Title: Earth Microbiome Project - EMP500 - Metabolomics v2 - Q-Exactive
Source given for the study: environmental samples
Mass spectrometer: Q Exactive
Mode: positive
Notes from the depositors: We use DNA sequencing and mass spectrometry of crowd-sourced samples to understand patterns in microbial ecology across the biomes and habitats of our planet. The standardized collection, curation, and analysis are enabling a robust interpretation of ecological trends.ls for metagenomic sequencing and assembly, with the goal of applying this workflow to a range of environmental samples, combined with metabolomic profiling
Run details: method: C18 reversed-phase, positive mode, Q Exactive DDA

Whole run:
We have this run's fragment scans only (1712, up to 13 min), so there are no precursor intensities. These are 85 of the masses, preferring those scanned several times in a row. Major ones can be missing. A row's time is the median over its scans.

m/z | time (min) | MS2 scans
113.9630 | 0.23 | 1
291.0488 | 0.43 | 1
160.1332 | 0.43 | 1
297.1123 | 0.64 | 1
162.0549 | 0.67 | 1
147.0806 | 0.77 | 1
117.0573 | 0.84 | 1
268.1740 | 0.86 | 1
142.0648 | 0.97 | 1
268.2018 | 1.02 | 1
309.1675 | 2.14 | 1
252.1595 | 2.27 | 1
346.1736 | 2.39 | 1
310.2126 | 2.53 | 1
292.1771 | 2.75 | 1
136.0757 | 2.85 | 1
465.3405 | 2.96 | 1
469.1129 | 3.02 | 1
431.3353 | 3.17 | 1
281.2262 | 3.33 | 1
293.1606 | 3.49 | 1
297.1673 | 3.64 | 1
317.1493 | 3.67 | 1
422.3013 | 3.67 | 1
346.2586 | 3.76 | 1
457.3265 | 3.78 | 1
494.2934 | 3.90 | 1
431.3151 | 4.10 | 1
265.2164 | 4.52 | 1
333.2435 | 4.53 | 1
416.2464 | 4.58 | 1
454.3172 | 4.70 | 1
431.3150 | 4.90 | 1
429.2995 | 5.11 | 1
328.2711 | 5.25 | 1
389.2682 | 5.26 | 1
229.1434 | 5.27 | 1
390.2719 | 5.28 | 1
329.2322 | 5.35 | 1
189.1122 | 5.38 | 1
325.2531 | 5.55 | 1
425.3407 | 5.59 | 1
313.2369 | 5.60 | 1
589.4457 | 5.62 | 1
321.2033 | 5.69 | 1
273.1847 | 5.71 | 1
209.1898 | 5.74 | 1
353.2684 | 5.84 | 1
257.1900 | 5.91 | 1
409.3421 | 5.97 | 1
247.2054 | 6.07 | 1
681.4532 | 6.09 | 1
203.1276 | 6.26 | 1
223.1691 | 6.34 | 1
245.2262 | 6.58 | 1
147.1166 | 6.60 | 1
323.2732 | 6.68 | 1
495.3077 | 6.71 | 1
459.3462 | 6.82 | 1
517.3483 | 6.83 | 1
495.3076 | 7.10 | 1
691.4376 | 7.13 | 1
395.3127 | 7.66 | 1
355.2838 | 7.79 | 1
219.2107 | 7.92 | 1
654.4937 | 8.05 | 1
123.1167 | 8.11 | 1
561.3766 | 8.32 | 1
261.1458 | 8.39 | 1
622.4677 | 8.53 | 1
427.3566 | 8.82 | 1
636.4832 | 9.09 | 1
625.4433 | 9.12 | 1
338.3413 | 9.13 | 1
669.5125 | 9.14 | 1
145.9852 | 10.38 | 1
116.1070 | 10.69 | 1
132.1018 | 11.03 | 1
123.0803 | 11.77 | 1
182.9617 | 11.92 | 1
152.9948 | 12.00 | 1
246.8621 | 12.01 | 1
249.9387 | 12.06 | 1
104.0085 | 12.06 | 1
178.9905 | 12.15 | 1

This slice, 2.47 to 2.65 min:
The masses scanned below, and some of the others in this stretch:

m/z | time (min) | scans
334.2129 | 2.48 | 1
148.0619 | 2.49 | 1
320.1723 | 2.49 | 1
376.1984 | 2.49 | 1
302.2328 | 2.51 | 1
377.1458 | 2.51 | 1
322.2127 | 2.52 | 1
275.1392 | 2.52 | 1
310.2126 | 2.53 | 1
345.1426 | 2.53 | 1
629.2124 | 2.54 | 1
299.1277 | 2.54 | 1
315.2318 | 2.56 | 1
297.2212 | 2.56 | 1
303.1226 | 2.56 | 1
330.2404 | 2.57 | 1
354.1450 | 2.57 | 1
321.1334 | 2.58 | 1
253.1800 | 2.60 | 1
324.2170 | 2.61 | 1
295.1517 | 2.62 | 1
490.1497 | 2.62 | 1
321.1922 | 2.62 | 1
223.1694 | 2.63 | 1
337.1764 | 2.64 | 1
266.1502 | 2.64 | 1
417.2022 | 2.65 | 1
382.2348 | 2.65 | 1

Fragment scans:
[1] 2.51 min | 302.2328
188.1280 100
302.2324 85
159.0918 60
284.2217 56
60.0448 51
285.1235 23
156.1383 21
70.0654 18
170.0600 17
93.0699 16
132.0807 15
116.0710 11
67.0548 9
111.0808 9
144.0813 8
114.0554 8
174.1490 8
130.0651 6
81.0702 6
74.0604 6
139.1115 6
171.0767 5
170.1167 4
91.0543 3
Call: Best ion formula, uncertain: C16H32NO4+. Estimated probability 0.79.
Chance of each structure for C16H31NO4 [M+H]+: 0.15 CCCCCC(=O)CC1C(O)C(O)C(CO)N1CCCC; 0.85 not listed
Assigned peaks: 60.0448 C2H6NO+; 67.0548 C5H7+; 70.0654 C4H8N+; 74.0604 C3H8NO+; 81.0702 C6H9+; 93.0699 C7H9+; 111.0808 C7H11O+; 114.0554 C5H8NO2+; 116.0710 C5H10NO2+; 130.0651 C9H8N+; 132.0807 C9H10N+; 139.1115 C9H15O+; 144.0813 C10H10N+; 156.1383 C9H18NO+; 174.1490 C9H20NO2+; 188.1280 C9H18NO3+; 284.2217 C16H30NO3+ (H2O lost); 302.2324 C16H32NO4+ (precursor)

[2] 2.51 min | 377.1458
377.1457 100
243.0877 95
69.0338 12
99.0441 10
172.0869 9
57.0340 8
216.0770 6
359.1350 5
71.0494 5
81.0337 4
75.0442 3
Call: [M+H]+, C17H20N4O6, Cc1cc2nc3c(=O)[nH]c(=O)nc-3n(CC(O)C(O)C(O)CO)c2cc1C, Riboflavin [level 2]. Belongs to Organoheterocyclic compounds > Pteridines and derivatives.
Assigned peaks: 57.0340 C3H5O+; 69.0338 C4H5O+; 71.0494 C4H7O+; 75.0442 C3H7O2+; 81.0337 C5H5O+; 99.0441 C5H7O2+; 172.0869 C10H10N3+; 216.0770 C11H10N3O2+; 243.0877 C12H11N4O2+ (piece *n1c2nc(=O)[nH]c(=O)c-2nc2cc(C)c(C)cc21); 359.1350 C17H19N4O5+ (H2O lost); 377.1457 C17H21N4O6+ (precursor)

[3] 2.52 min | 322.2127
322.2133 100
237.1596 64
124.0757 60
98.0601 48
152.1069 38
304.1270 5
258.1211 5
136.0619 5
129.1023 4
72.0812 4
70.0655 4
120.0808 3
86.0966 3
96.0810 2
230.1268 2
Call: Best ion formula, uncertain: C17H28N3O3+. Estimated probability 0.53.
Chance of each structure for C17H27N3O3 [M+H]+: 0.14 O=C1CCCN1CCC(CCN1CCCC1=O)N1CCCC1=O (in silico); 0.86 not listed
Assigned peaks: 70.0655 C4H8N+; 72.0812 C4H10N+; 86.0966 C5H12N+; 98.0601 C5H8NO+; 120.0808 C8H10N+; 124.0757 C7H10NO+; 129.1023 C6H13N2O+; 152.1069 C9H14NO+; 237.1596 C13H21N2O2+ (C4H7NO lost); 322.2133 C17H28N3O3+ (precursor)

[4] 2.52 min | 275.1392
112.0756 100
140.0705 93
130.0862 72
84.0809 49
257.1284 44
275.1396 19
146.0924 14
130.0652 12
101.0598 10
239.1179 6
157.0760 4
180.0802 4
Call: Ion C15H19N2O3+, likely [M+H]+ of C15H18N2O3; structure open. Estimated probability 0.96.
Chance of each structure for C15H18N2O3 [M+H]+: 0.10 O=C(O)CCCCNCC(=O)c1c[nH]c2ccccc12 (in silico); 0.90 not listed
Assigned peaks: 84.0809 C5H10N+; 101.0598 C5H9O2+; 112.0756 C6H10NO+; 130.0652 C9H8N+; 130.0862 C6H12NO2+; 140.0705 C7H10NO2+; 157.0760 C10H9N2+; 180.0802 C13H10N+; 239.1179 C15H15N2O+ (2 H2O lost); 257.1284 C15H17N2O2+ (H2O lost); 275.1396 C15H19N2O3+ (precursor)

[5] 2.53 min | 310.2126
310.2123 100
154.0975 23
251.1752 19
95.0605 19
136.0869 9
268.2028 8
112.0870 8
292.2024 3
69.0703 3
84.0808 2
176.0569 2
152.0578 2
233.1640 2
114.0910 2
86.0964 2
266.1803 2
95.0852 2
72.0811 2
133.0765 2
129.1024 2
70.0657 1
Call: Ion C16H28N3O3+, likely [M+H]+ of C16H27N3O3; structure open. Estimated probability 0.83.
Assigned peaks: 69.0703 C5H9+; 70.0657 C4H8N+; 72.0811 C4H10N+; 84.0808 C5H10N+; 86.0964 C5H12N+; 95.0605 C5H7N2+; 95.0852 C7H11+; 112.0870 C5H10N3+; 129.1024 C6H13N2O+; 133.0765 C8H9N2+; 136.0869 C7H10N3+; 154.0975 C7H12N3O+; 233.1640 C14H21N2O+ (C2H7NO2 lost); 251.1752 C14H23N2O2+ (C2H5NO lost); 292.2024 C16H26N3O2+ (H2O lost); 310.2123 C16H28N3O3+ (precursor)

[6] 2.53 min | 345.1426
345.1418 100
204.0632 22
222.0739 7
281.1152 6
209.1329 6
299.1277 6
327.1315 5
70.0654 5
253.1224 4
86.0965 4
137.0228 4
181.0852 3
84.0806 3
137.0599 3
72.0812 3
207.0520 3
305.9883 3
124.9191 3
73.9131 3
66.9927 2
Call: Best ion formula, uncertain: C16H22N2NaO5+. This ion alone may not settle the call. Estimated probability 0.88.
Assigned peaks: 70.0654 C4H8N+; 72.0812 C4H10N+; 84.0806 C5H10N+; 86.0965 C5H12N+; 137.0228 C7H5O3+; 137.0599 C8H9O2+; 181.0852 C10H13O3+; 204.0632 C9H11NNaO3+; 207.0520 C10H9NO4+•; 222.0739 C9H13NNaO4+; 327.1315 C16H20N2NaO4+ (H2O lost); 345.1418 C16H22N2NaO5+ (precursor)

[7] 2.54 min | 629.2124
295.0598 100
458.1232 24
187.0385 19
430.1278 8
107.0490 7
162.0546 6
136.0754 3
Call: Low-mass fragments fit 107.0490 C7H7O+. Formula candidates: C34H33N2O10+, score 0.35. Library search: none.

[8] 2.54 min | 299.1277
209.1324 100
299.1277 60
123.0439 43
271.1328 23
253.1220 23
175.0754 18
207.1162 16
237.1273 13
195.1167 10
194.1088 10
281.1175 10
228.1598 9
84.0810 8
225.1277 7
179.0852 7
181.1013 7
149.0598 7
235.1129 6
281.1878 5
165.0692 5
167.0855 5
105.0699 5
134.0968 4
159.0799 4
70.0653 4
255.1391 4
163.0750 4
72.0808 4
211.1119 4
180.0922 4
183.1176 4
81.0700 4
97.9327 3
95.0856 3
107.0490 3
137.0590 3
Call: Ion formula C18H19O4+; adduct and structure open. Estimated probability 1.00.
Assigned peaks: 105.0699 C8H9+; 123.0439 C7H7O2+; 149.0598 C9H9O2+; 159.0799 C11H11O+; 163.0750 C10H11O2+; 165.0692 C13H9+; 167.0855 C13H11+; 175.0754 C11H11O2+; 179.0852 C14H11+; 181.1013 C14H13+; 195.1167 C15H15+; 207.1162 C16H15+ (C2H4O4 lost); 209.1324 C16H17+ (C2H2O4 lost); 225.1277 C16H17O+ (C2H2O3 lost); 237.1273 C17H17O+ (CH2O3 lost); 253.1220 C17H17O2+ (CH2O2 lost); 271.1328 C17H19O3+ (CO lost); 281.1175 C18H17O3+ (H2O lost); 299.1277 C18H19O4+ (precursor)

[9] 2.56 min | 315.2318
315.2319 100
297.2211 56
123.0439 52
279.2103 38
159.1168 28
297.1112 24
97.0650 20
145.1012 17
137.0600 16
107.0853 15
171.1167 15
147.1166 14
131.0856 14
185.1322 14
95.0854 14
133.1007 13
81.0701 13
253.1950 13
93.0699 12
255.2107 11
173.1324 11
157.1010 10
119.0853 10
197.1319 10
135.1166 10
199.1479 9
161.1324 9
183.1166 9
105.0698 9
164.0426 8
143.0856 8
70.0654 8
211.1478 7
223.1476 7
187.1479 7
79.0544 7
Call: Precursor loses H2O to 297.2211, 2 H2O to 279.2103, C2H4O2 to 255.2107. Low-mass fragments fit 173.1324 C13H17+, 171.1167 C13H15+, 161.1324 C12H17+, 159.1168 C12H15+, 157.1010 C12H13+, 145.1012 C11H13+, 143.0856 C11H11+, 137.0600 C8H9O2+, 131.0856 C10H11+, 123.0439 C7H7O2+, 119.0853 C9H11+, 107.0853 C8H11+, 105.0698 C8H9+, 97.0650 C6H9O+, 95.0854 C7H11+, 93.0699 C7H9+, 81.0701 C6H9+, 79.0544 C6H7+, 70.0654 C4H8N+. Formula: undetermined. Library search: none.

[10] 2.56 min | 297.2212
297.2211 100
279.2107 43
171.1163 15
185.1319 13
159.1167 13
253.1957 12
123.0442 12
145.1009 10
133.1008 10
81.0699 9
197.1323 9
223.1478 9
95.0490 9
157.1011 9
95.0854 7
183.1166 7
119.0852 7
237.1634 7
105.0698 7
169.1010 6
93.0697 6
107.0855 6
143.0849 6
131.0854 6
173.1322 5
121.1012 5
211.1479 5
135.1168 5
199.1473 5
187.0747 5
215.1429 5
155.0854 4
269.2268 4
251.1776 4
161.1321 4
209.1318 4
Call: Ion formula C21H29O+; adduct and structure open. Estimated probability 1.00. Likely class: Steroids and steroid derivatives.
Assigned peaks: 81.0699 C6H9+; 93.0697 C7H9+; 95.0490 C6H7O+; 95.0854 C7H11+; 105.0698 C8H9+; 107.0855 C8H11+; 119.0852 C9H11+; 131.0854 C10H11+; 143.0849 C11H11+; 145.1009 C11H13+; 155.0854 C12H11+; 157.1011 C12H13+; 159.1167 C12H15+; 161.1321 C12H17+; 169.1010 C13H13+; 171.1163 C13H15+; 173.1322 C13H17+; 183.1166 C14H15+; 185.1319 C14H17+; 197.1323 C15H17+; 199.1473 C15H19+ (C6H10O lost); 209.1318 C16H17+ (C5H12O lost); 211.1479 C16H19+ (C5H10O lost); 215.1429 C15H19O+ (C6H10 lost); 223.1478 C17H19+ (C4H10O lost); 237.1634 C18H21+ (C3H8O lost); 253.1957 C19H25+ (C2H4O lost); 269.2268 C20H29+ (CO lost); 279.2107 C21H27+ (H2O lost); 297.2211 C21H29O+ (precursor)

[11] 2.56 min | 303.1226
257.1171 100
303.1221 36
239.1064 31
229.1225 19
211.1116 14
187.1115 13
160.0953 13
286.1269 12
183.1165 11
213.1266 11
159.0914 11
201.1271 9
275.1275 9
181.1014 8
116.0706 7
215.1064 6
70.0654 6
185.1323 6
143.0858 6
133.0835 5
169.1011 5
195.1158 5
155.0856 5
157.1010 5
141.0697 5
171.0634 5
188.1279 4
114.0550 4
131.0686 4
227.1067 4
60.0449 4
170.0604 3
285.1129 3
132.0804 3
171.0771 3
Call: Ion formula C17H19O5+; adduct and structure open. Estimated probability 1.00.
Assigned peaks: 141.0697 C11H9+; 143.0858 C11H11+; 155.0856 C12H11+; 157.1010 C12H13+; 169.1011 C13H13+; 181.1014 C14H13+; 183.1165 C14H15+; 185.1323 C14H17+; 187.1115 C13H15O+; 195.1158 C15H15+; 201.1271 C14H17O+; 211.1116 C15H15O+ (C2H4O4 lost); 213.1266 C15H17O+ (C2H2O4 lost); 215.1064 C14H15O2+ (C3H4O3 lost); 229.1225 C15H17O2+ (C2H2O3 lost); 239.1064 C16H15O2+ (CH2O2 + H2O lost); 257.1171 C16H17O3+ (CH2O2 lost); 275.1275 C16H19O4+ (CO lost); 303.1221 C17H19O5+ (precursor)

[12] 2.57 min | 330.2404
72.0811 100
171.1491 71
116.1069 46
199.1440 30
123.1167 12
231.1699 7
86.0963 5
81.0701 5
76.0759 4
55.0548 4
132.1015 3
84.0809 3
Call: Ion formula C19H33NNaO2+; adduct and structure open. This ion alone may not settle the call. Estimated probability 0.97.
Assigned peaks: 72.0811 C4H10N+; 81.0701 C6H9+; 86.0963 C5H12N+; 116.1069 C6H14NO+; 123.1167 C9H15+

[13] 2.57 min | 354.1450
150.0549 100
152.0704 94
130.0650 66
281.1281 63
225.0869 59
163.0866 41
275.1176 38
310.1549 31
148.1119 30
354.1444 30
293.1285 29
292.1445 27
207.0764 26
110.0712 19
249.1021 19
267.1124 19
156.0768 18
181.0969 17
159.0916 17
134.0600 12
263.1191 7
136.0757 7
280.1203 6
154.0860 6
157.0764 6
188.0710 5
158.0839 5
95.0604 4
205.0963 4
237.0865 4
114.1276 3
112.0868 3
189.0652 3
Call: Ion C19H20N3O4+, likely [M+H]+ of C19H19N3O4; structure open. Estimated probability 0.86.
Chance of each structure for C19H19N3O4 [M+H]+: 0.46 Cc1ncc(CO)c(C2NC(C(=O)O)Cc3c2[nH]c2ccccc32)c1O; 0.09 Cc1ncc(CO)c(C=NC(Cc2c[nH]c3ccccc23)C(=O)O)c1O; 0.03 O=C(O)C1=CC(=CC=NC(Cc2c[nH]c3ccccc23)C(=O)O)CCN1; 0.42 not listed
Assigned peaks: 95.0604 C5H7N2+; 110.0712 C5H8N3+; 130.0650 C9H8N+; 134.0600 C8H8NO+; 136.0757 C8H10NO+; 148.1119 C10H14N+; 150.0549 C8H8NO2+; 152.0704 C8H10NO2+; 154.0860 C8H12NO2+; 156.0768 C6H10N3O2+; 157.0764 C10H9N2+; 159.0916 C10H11N2+; 163.0866 C9H11N2O+; 181.0969 C9H13N2O2+; 188.0710 C11H10NO2+; 205.0963 C11H13N2O2+; 207.0764 C10H11N2O3+; 225.0869 C10H13N2O4+; 249.1021 C16H13N2O+; 267.1124 C16H15N2O2+ (C3H5NO2 lost); 275.1176 C18H15N2O+ (CH5NO3 lost); 281.1281 C17H17N2O2+ (C2H3NO2 lost); 292.1445 C18H18N3O+ (CH2O3 lost); 293.1285 C18H17N2O2+ (CH3NO2 lost); 310.1549 C18H20N3O2+ (CO2 lost); 354.1444 C19H20N3O4+ (precursor)

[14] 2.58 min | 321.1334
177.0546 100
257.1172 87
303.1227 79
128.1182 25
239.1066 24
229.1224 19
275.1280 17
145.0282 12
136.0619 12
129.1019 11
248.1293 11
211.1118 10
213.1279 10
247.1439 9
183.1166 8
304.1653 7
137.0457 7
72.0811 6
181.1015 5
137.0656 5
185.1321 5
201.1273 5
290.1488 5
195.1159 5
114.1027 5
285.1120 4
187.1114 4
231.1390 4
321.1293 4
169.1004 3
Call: Formula only (level 4): C17H20O6, [M+H]+.
Assigned peaks: 145.0282 C9H5O2+; 177.0546 C10H9O3+; 181.1015 C14H13+; 183.1166 C14H15+; 185.1321 C14H17+; 187.1114 C13H15O+; 195.1159 C15H15+; 201.1273 C14H17O+; 211.1118 C15H15O+; 213.1279 C15H17O+; 229.1224 C15H17O2+ (C2H4O4 lost); 239.1066 C16H15O2+; 257.1172 C16H17O3+ (CH2O2 + H2O lost); 275.1280 C16H19O4+ (CH2O2 lost); 285.1120 C17H17O4+ (2 H2O lost); 303.1227 C17H19O5+ (H2O lost); 321.1293 C17H21O6+ (precursor)

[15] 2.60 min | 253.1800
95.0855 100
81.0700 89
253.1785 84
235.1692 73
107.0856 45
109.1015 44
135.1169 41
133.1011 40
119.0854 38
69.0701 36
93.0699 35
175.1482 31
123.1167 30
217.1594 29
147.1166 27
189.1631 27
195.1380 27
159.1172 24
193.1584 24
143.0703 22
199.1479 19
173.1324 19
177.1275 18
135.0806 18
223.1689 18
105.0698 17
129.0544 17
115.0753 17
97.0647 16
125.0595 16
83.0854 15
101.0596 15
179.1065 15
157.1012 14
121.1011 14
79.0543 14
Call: Ion C15H25O3+, likely [M+H]+ of C15H24O3; structure open. Estimated probability 0.73.
Assigned peaks: 69.0701 C5H9+; 79.0543 C6H7+; 81.0700 C6H9+; 83.0854 C6H11+; 93.0699 C7H9+; 95.0855 C7H11+; 97.0647 C6H9O+; 101.0596 C5H9O2+; 105.0698 C8H9+; 107.0856 C8H11+; 109.1015 C8H13+; 115.0753 C6H11O2+; 119.0854 C9H11+; 123.1167 C9H15+; 125.0595 C7H9O2+; 129.0544 C6H9O3+; 135.0806 C9H11O+; 143.0703 C7H11O3+; 157.1012 C12H13+; 159.1172 C12H15+; 173.1324 C13H17+; 175.1482 C13H19+ (C2H6O3 lost); 177.1275 C12H17O+ (C3H8O2 lost); 179.1065 C11H15O2+ (C4H10O lost); 189.1631 C14H21+ (CH2O2 + H2O lost); 193.1584 C13H21O+ (C2H4O2 lost); 195.1380 C12H19O2+ (C3H6O lost); 199.1479 C15H19+ (3 H2O lost); 217.1594 C15H21O+ (2 H2O lost); 223.1689 C14H23O2+ (CH2O lost); 235.1692 C15H23O2+ (H2O lost); 253.1785 C15H25O3+ (precursor)

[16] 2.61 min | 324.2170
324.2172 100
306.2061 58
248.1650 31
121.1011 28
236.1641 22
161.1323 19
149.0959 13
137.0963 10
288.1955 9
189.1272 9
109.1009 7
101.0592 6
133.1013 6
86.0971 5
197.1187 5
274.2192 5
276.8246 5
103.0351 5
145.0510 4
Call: Ion formula C18H30NO4+; adduct and structure open. Estimated probability 0.98.
Chance of each structure for C18H29NO4 [M+H]+: 0.13 CCCN=C1OC2OC3(C)CCC4C(C)CCC(C1C)C24OO3; 0.08 CCCCN1C(=O)CC2CCC(C)C3CCC4(C)OOC23C1O4; 0.06 CC1CCC2C(C)C(=O)N(CCO)C3CC4(C)CCC1C23OO4; 0.05 CC(C)CN1C(=O)CC2CCC(C)C3CCC4(C)OOC23C1O4; 0.68 not listed
Assigned peaks: 86.0971 C5H12N+; 101.0592 C5H9O2+; 109.1009 C8H13+; 137.0963 C9H13O+; 149.0959 C10H13O+; 161.1323 C12H17+; 189.1272 C13H17O+; 236.1641 C14H22NO2+ (C4H8O2 lost); 248.1650 C15H22NO2+ (C3H8O2 lost); 288.1955 C18H26NO2+ (2 H2O lost); 306.2061 C18H28NO3+ (H2O lost); 324.2172 C18H30NO4+ (precursor)

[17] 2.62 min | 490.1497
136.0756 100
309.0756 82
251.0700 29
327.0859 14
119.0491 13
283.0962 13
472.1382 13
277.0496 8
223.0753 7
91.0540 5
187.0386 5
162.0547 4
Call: Best ion formula, uncertain: C27H24NO8+. Estimated probability 0.89. Likely class: Carboxylic acids and derivatives.
Assigned peaks: 91.0540 C7H7+; 119.0491 C8H7O+; 136.0756 C8H10NO+; 187.0386 C11H7O3+; 223.0753 C15H11O2+; 251.0700 C16H11O3+; 277.0496 C17H9O4+; 283.0962 C17H15O4+; 309.0756 C18H13O5+; 327.0859 C18H15O6+; 472.1382 C27H22NO7+ (H2O lost)

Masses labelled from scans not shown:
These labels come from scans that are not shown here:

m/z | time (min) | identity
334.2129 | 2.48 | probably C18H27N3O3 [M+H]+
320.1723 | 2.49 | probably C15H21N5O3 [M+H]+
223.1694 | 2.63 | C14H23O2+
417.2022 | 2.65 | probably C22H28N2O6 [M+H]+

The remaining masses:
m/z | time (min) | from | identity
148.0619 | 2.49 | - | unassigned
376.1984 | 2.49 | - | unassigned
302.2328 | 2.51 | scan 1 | tentatively C16H32NO4+
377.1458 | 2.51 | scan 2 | putatively Riboflavin, C17H20N4O6 [M+H]+
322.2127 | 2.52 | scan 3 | tentatively C17H28N3O3+
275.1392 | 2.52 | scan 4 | probably C15H18N2O3 [M+H]+
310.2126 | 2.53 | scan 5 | probably C16H27N3O3 [M+H]+
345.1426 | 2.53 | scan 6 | tentatively C16H22N2NaO5+
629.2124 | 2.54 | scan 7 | unassigned
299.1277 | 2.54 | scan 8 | C18H19O4+
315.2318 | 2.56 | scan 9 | unassigned
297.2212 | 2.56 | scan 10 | C21H29O+
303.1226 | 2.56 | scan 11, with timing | probably [M+H-H2O]+ of the molecule that gives 321.1334 (C17H20O6)
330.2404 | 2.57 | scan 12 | probably C19H33NNaO2+
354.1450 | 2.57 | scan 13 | probably C19H19N3O4 [M+H]+
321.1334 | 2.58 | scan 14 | probably C17H20O6 [M+H]+
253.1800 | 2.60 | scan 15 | probably C15H24O3 [M+H]+
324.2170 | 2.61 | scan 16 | C18H30NO4+
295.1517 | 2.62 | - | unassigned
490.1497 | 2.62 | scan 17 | tentatively C27H24NO8+
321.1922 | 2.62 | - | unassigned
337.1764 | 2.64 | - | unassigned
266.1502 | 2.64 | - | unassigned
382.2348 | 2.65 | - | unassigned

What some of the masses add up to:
- At 2.58 min, 2 masses probably come from one molecule, C17H20O6: 321.1334 [M+H]+ and 303.1226 [M+H-H2O]+.